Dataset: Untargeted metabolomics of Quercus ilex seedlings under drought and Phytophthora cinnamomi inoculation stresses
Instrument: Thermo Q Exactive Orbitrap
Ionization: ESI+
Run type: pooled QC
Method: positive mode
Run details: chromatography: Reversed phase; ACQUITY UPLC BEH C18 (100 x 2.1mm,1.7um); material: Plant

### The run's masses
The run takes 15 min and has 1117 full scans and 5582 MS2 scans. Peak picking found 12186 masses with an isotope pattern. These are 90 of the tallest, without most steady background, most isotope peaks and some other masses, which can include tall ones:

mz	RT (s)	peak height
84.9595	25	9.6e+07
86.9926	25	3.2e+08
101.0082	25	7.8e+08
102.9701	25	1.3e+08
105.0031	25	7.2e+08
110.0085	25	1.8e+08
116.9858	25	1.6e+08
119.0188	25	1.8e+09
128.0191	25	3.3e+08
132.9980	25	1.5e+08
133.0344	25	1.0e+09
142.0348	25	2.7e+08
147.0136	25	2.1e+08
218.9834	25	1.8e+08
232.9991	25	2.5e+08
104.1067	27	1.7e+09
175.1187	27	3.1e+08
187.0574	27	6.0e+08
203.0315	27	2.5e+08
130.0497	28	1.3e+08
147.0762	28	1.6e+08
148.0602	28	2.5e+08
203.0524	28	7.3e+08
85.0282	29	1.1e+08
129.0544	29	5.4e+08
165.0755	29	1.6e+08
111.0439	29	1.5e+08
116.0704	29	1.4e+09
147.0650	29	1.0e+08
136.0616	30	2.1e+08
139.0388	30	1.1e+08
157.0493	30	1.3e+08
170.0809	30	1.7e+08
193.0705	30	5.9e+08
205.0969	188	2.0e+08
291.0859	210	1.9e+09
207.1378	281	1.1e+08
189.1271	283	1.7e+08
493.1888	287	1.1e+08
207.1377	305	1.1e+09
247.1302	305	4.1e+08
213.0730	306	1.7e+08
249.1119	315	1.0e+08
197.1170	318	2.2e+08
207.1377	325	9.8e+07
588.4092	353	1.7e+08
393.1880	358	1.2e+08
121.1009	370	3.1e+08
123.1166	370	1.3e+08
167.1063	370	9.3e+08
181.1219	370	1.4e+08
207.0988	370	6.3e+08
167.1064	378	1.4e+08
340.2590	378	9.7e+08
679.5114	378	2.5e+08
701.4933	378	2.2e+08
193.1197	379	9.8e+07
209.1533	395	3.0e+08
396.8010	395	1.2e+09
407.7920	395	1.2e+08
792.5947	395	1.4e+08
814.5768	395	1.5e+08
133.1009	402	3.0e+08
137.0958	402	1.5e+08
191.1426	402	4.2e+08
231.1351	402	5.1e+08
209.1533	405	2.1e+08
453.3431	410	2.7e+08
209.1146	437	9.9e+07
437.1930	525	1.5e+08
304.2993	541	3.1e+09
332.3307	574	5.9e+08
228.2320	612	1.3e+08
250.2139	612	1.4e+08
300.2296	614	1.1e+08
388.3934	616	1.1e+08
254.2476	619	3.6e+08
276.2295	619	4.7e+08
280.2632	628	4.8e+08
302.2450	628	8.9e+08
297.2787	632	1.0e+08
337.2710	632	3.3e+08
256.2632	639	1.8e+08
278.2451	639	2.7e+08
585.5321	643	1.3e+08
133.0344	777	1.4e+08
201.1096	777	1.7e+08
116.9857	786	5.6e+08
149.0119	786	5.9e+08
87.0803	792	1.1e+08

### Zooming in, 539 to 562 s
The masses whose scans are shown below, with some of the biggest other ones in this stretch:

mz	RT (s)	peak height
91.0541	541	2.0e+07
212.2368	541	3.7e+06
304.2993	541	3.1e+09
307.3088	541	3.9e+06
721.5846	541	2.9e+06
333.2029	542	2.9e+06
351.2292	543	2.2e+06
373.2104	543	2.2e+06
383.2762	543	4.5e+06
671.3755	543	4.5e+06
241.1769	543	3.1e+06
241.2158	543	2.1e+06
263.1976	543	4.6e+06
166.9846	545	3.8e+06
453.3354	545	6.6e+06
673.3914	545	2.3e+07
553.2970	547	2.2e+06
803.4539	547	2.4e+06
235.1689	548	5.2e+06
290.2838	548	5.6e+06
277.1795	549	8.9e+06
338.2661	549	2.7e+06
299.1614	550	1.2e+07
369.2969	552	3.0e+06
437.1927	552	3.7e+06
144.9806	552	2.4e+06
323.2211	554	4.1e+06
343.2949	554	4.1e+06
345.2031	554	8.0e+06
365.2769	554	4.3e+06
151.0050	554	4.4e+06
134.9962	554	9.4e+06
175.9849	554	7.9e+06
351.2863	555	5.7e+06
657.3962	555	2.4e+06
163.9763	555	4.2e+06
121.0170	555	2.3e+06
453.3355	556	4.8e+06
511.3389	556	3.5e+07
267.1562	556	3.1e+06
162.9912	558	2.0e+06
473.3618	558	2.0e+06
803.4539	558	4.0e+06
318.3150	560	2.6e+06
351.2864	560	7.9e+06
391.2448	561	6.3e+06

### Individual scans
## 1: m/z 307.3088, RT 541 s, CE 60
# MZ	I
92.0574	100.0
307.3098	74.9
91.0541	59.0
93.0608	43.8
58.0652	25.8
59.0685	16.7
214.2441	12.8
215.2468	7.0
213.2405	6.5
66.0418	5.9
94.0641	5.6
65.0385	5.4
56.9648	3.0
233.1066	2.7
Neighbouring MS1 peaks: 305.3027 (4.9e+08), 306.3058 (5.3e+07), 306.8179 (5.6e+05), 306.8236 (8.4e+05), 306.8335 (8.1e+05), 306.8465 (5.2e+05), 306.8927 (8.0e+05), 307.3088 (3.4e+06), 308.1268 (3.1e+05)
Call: Low-mass fragments fit 91.0541 C7H7+, 65.0385 C5H5+, 58.0652 C3H8N+. Possible markers: 91.0541 (benzyl or tropylium). Formula: undetermined. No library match.

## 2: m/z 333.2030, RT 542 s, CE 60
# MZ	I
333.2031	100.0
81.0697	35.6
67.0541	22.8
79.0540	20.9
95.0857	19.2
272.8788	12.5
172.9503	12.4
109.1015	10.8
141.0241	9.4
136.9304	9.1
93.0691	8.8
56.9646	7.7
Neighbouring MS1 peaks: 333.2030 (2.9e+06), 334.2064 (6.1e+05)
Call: Best ion formula, uncertain: C18H30NaO4+. The call may need more than this one scan.
Peak assignments:
- 67.0541 = C5H7+
- 79.0540 = C6H7+
- 81.0697 = C6H9+
- 93.0691 = C7H9+
- 95.0857 = C7H11+
- 109.1015 = C8H13+
- 333.2031 = C18H30NaO4+ precursor

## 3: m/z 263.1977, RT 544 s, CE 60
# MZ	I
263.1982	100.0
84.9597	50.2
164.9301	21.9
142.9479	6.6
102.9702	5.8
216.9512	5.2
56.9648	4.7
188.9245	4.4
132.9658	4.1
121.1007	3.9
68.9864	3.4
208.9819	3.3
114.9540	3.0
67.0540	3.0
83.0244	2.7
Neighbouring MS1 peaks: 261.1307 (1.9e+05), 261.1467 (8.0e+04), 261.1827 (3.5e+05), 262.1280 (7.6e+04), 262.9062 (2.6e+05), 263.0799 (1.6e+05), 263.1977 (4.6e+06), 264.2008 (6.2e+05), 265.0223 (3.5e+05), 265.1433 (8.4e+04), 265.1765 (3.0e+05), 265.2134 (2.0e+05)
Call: Reads as inorganic or metal-containing ion.

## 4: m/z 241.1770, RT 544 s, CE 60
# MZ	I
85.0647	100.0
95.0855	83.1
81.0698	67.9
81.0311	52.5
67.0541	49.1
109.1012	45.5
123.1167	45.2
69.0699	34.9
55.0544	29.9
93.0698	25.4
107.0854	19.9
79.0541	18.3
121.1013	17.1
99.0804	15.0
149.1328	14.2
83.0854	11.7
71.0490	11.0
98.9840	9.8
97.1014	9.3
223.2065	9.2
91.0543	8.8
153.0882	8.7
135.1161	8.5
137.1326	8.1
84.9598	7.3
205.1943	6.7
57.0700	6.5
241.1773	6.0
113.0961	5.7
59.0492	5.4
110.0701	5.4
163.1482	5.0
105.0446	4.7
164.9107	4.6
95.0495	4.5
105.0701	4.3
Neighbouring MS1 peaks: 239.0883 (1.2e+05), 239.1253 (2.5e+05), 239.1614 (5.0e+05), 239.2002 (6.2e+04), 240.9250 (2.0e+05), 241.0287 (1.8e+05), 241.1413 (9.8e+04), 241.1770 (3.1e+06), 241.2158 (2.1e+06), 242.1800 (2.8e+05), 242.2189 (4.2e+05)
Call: Best ion formula, uncertain: C12H26NaO3+. The call may need more than this one scan.
Peak assignments:
- 55.0544 = C4H7+
- 57.0700 = C4H9+
- 59.0492 = C3H7O+
- 67.0541 = C5H7+
- 69.0699 = C5H9+
- 71.0490 = C4H7O+
- 79.0541 = C6H7+
- 81.0311 = C3H6NaO+
- 81.0698 = C6H9+
- 83.0854 = C6H11+
- 85.0647 = C5H9O+
- 93.0698 = C7H9+
- 95.0855 = C7H11+
- 97.1014 = C7H13+
- 99.0804 = C6H11O+
- 107.0854 = C8H11+
- 109.1012 = C8H13+
- 113.0961 = C7H13O+
- 121.1013 = C9H13+
- 123.1167 = C9H15+
- 135.1161 = C10H15+
- 137.1326 = C10H17+
- 149.1328 = C11H17+
- 153.0882 = C7H14NaO2+
- 163.1482 = C12H19+
- 241.1773 = C12H26NaO3+ precursor

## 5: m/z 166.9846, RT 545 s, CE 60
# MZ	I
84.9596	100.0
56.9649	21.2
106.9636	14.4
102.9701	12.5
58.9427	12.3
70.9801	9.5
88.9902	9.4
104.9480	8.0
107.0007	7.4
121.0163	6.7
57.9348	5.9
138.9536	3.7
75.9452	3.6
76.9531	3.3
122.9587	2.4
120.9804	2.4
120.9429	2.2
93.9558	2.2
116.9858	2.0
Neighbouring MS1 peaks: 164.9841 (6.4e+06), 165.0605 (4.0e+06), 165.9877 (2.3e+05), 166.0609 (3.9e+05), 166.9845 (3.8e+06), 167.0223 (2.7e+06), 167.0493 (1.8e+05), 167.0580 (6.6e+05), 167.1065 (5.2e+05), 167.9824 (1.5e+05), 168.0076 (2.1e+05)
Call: Reads as inorganic or metal-containing ion. The spectrum may be mixed.

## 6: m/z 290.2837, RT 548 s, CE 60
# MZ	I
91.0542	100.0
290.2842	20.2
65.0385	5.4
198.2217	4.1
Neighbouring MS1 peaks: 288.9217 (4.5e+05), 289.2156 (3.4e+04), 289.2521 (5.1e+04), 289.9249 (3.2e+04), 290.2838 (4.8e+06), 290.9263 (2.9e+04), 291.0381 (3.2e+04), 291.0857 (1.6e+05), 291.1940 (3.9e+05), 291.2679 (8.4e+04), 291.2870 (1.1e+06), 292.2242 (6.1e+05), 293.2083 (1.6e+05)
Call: Likely benzyl-dimethyl-undecylazanium, CCCCCCCCCCC[N+](C)(C)Cc1ccccc1 or a close isomer (C20H36N, [M]+).
Peak assignments:
- 65.0385 = C5H5+
- 91.0542 = C7H7+
- 198.2217 = C13H28N+
- 290.2842 = C20H36N+ precursor

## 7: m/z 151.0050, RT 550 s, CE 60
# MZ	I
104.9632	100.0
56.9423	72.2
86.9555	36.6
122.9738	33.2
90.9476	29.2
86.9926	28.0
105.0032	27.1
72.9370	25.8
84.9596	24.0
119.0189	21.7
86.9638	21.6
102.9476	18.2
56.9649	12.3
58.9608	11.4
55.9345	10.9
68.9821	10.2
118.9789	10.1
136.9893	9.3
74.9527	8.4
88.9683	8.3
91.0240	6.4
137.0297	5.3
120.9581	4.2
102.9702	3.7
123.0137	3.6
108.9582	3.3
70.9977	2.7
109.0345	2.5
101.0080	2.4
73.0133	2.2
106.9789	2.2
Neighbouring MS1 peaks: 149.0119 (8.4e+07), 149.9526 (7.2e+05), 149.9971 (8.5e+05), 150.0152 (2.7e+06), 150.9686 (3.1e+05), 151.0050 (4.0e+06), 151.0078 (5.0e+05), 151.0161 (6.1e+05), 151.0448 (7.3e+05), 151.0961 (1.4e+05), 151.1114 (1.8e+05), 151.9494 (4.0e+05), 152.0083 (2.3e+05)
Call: Reads as inorganic or metal-containing ion.

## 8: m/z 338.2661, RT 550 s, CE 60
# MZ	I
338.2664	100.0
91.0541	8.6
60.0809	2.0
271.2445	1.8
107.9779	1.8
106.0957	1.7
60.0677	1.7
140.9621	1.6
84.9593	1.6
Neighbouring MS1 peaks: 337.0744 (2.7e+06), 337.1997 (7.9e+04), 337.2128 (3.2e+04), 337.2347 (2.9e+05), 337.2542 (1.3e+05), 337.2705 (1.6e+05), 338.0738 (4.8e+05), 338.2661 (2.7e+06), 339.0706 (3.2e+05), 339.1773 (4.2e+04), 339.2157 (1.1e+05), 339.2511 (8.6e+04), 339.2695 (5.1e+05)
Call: Low-mass fragments fit 91.0541 C7H7+, 60.0809 C3H10N+. Possible markers: 91.0541 (benzyl or tropylium). Formula: undetermined. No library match.

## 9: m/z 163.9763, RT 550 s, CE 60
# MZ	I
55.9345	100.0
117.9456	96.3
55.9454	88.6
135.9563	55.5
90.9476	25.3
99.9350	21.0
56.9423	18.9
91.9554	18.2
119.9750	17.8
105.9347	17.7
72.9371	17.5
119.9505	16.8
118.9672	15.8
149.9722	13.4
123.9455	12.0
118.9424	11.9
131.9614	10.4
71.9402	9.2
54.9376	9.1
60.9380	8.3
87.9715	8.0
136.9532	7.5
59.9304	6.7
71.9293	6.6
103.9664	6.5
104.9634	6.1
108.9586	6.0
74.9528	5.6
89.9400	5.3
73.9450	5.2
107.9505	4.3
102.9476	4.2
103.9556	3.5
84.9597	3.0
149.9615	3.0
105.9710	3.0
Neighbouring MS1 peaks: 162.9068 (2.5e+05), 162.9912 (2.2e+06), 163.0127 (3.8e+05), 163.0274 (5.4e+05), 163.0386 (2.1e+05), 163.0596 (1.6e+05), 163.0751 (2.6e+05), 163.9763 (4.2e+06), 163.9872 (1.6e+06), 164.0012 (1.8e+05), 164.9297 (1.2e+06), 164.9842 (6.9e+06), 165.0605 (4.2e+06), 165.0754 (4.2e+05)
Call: Reads as inorganic or metal-containing ion.

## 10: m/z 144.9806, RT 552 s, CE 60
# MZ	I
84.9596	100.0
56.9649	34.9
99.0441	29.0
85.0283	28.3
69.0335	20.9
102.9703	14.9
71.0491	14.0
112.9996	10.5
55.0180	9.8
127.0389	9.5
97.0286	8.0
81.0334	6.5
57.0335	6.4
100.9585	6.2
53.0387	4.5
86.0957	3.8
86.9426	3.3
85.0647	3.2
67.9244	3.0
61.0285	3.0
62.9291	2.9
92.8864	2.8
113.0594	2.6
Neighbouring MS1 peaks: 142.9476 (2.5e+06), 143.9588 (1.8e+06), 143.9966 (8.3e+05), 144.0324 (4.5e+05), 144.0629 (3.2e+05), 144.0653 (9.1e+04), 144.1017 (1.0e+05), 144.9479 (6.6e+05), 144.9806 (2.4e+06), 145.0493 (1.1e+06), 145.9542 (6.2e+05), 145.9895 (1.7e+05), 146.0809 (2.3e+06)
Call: Reads as inorganic or metal-containing ion. A better scan would help confirm this.

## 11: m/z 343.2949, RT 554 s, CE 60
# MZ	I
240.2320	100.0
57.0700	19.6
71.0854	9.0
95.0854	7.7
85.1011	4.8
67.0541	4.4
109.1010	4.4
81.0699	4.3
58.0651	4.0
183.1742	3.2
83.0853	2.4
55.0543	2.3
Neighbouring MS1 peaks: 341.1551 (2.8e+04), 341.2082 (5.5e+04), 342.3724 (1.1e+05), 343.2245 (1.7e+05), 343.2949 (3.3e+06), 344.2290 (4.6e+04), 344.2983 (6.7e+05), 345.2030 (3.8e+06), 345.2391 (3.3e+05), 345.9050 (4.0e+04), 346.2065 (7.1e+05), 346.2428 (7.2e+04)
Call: Putatively Lauramidopropyl betaine (C19H38N2O3, [M+H]+): CCCCCCCCCCCC(=O)NCCC[N+](C)(C)CC(=O)[O-] The spectrum does not place double bonds or branches.
Peak assignments:
- 57.0700 = C4H9+
- 58.0651 = C3H8N+
- 67.0541 = C5H7+
- 71.0854 = C5H11+
- 81.0699 = C6H9+
- 83.0853 = C6H11+
- 85.1011 = C6H13+
- 95.0854 = C7H11+
- 109.1010 = C8H13+
- 183.1742 = C12H23O+
- 240.2320 = C15H30NO+

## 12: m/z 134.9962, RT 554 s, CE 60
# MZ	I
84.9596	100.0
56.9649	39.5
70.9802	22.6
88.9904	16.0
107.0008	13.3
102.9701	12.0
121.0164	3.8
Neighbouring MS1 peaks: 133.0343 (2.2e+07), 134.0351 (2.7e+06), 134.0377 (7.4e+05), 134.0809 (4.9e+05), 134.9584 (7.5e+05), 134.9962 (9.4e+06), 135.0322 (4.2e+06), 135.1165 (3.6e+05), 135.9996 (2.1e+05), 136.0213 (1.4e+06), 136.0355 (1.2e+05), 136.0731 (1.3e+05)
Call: Likely calcium adduct ion: CaC2H7O4+.

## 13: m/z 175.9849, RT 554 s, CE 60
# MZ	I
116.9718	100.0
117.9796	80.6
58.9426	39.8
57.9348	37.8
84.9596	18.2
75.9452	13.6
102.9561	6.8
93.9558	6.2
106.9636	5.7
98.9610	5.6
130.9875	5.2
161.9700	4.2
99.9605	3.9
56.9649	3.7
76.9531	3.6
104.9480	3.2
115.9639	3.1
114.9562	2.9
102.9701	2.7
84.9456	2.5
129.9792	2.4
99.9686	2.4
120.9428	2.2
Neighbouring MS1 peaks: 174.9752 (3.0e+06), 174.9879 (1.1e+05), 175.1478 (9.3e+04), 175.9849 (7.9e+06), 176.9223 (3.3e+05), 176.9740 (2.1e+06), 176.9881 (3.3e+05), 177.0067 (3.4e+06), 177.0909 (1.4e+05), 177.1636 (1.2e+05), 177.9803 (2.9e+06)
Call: Reads as inorganic or metal-containing ion.

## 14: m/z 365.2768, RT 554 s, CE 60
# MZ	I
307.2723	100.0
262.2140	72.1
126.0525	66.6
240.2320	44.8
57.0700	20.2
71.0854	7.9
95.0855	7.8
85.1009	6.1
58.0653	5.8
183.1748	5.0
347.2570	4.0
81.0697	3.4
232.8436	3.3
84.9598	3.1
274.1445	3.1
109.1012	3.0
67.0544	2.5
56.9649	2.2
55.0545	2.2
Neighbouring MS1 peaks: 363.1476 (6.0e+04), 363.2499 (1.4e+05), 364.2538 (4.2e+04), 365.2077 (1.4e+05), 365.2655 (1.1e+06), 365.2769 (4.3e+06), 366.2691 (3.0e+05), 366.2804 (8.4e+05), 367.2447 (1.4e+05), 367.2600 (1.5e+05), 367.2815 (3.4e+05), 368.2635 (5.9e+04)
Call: Elutes with scan 11, and the two masses fit one molecule, C19H38N2O3, as [M+H]+ there and [M+Na]+ here. Without that clue: Low-mass fragments fit 95.0855 C7H11+, 85.1009 C6H13+, 71.0854 C5H11+, 58.0653 C3H8N+, 57.0700 C4H9+. Formula candidates: C19H38N2NaO3+, score 0.29. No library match.

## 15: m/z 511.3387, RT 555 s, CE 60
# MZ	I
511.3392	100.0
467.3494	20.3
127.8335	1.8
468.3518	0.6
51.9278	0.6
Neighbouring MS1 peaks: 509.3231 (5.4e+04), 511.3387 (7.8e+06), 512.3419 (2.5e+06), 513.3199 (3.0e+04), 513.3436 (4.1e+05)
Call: Tentatively euscaphic acid, CC1CCC2(C(=O)O)CCC3(C)C(=CCC4C5(C)CC(O)C(O)C(C)(C)C5CCC43C)C2C1(C)O or a related isomer (C30H48O5, [M+Na]+).
Candidates for C30H48O5 [M+Na]+, with the chance of each:
- 0.39 euscaphic acid, CC1CCC2(C(=O)O)CCC3(C)C(=CCC4C5(C)CC(O)C(O)C(C)(C)C5CCC43C)C2C1(C)O
- 0.29 Asiatic Acid, CC1CCC2(C(=O)O)CCC3(C)C(=CCC4C5(C)CC(O)C(O)C(C)(CO)C5CCC43C)C2C1C
- 0.06 bayogenin, CC1(C)CCC2(C(=O)O)CCC3(C)C(=CCC4C5(C)CC(O)C(O)C(C)(CO)C5CCC43C)C2C1
- 0.03 arjunic acid, CC1(C)CCC2(C(=O)O)CCC3(C)C(=CCC4C5(C)CC(O)C(O)C(C)(C)C5CCC43C)C2C1O
- 0.23 other
Peak assignments:
- 467.3494 = C29H48NaO3+
- 511.3392 = C30H48NaO5+ precursor

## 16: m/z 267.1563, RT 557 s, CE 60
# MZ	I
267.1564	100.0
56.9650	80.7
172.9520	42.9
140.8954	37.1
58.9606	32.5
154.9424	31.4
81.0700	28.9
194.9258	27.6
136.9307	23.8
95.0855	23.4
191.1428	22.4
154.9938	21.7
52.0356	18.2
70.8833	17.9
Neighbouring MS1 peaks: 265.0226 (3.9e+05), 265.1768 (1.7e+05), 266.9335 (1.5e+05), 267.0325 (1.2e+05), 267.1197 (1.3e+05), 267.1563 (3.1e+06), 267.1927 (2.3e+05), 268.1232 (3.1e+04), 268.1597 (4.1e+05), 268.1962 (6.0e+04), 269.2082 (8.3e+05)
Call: Low-mass fragments fit 95.0855 C7H11+, 81.0700 C6H9+. Formula: undetermined. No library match.

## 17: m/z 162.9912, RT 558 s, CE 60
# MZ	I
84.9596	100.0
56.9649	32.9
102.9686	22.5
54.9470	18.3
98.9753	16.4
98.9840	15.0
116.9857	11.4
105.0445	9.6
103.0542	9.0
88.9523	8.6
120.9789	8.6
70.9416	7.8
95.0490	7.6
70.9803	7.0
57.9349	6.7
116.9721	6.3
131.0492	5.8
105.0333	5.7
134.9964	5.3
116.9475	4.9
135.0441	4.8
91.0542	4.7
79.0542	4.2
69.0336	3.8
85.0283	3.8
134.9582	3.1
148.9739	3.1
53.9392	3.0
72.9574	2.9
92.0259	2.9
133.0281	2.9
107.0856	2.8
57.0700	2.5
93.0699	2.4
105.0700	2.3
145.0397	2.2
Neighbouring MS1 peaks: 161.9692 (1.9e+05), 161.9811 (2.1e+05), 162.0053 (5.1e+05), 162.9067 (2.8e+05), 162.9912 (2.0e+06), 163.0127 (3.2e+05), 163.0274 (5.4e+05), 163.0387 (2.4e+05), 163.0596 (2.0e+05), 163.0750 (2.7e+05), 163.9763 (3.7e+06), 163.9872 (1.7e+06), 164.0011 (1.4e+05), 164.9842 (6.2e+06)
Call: Reads as inorganic or metal-containing ion. The spectrum may be mixed.

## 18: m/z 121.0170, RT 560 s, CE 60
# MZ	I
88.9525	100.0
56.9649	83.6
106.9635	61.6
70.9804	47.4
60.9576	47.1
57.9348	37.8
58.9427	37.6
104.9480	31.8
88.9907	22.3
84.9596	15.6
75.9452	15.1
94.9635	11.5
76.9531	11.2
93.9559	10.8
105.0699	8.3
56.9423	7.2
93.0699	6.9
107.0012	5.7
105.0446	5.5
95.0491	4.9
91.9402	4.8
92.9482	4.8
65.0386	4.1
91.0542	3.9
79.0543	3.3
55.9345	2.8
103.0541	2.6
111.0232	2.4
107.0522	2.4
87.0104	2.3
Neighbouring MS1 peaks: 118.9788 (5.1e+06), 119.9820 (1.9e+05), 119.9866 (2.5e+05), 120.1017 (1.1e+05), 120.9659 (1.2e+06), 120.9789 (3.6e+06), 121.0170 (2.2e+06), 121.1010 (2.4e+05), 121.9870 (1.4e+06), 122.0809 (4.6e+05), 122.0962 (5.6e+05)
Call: Reads as inorganic or metal-containing ion. The spectrum may be mixed.

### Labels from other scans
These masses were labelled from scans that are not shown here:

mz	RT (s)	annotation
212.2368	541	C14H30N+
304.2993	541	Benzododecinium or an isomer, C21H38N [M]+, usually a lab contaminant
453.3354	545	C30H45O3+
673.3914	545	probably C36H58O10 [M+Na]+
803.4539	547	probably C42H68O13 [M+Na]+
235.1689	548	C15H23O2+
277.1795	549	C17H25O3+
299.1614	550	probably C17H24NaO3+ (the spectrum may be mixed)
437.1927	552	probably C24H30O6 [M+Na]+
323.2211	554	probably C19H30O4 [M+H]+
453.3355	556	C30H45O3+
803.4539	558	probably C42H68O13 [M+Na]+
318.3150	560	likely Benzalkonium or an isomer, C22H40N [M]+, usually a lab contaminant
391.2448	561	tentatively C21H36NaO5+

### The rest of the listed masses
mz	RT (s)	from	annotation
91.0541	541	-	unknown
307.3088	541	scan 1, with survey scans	probably an isotope peak of 304.2993
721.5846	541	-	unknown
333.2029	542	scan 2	tentatively C18H30NaO4+
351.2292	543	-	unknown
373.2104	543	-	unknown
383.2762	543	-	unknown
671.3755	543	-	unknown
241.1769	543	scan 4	tentatively C12H26NaO3+
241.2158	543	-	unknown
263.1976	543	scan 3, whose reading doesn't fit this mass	unknown
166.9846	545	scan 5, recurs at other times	probably an inorganic or metal-containing ion (perhaps background, or a peak's tail)
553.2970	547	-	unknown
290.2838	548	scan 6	likely benzyl-dimethyl-undecylazanium or an isomer, C20H36N [M]+, usually a lab contaminant
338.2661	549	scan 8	unknown
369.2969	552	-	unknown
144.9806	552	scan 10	probably an inorganic or metal-containing ion
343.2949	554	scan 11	putatively Lauramidopropyl betaine or an isomer, C19H38N2O3 [M+H]+, usually a lab contaminant
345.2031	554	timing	probably [M+Na]+ of the molecule that gives 323.2211 (C19H30O4)
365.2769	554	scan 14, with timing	probably [M+Na]+ of the molecule that gives 343.2949 (putatively Lauramidopropyl betaine or an isomer), usually a lab contaminant
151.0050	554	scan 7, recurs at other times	probably an inorganic or metal-containing ion (perhaps background, or a peak's tail)
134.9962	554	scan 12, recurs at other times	probably a calcium adduct ion (perhaps background, or a peak's tail)
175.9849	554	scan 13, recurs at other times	probably an inorganic or metal-containing ion (perhaps background, or a peak's tail)
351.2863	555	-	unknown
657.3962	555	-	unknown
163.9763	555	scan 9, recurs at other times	probably an inorganic or metal-containing ion (perhaps background, or a peak's tail)
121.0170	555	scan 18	probably an inorganic or metal-containing ion
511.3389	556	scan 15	tentatively euscaphic acid or an isomer, C30H48O5 [M+Na]+
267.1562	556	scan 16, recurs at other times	unknown (perhaps background, or a peak's tail)
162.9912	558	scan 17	probably an inorganic or metal-containing ion
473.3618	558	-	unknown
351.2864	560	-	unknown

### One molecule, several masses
- At 554 s, 2 masses probably come from one molecule, putatively Lauramidopropyl betaine or an isomer (C19H38N2O3), usually a lab contaminant: 343.2949 [M+H]+ and 365.2769 [M+Na]+.
- At 554 s, 2 masses probably come from one molecule, C19H30O4: 323.2211 [M+H]+ and 345.2031 [M+Na]+.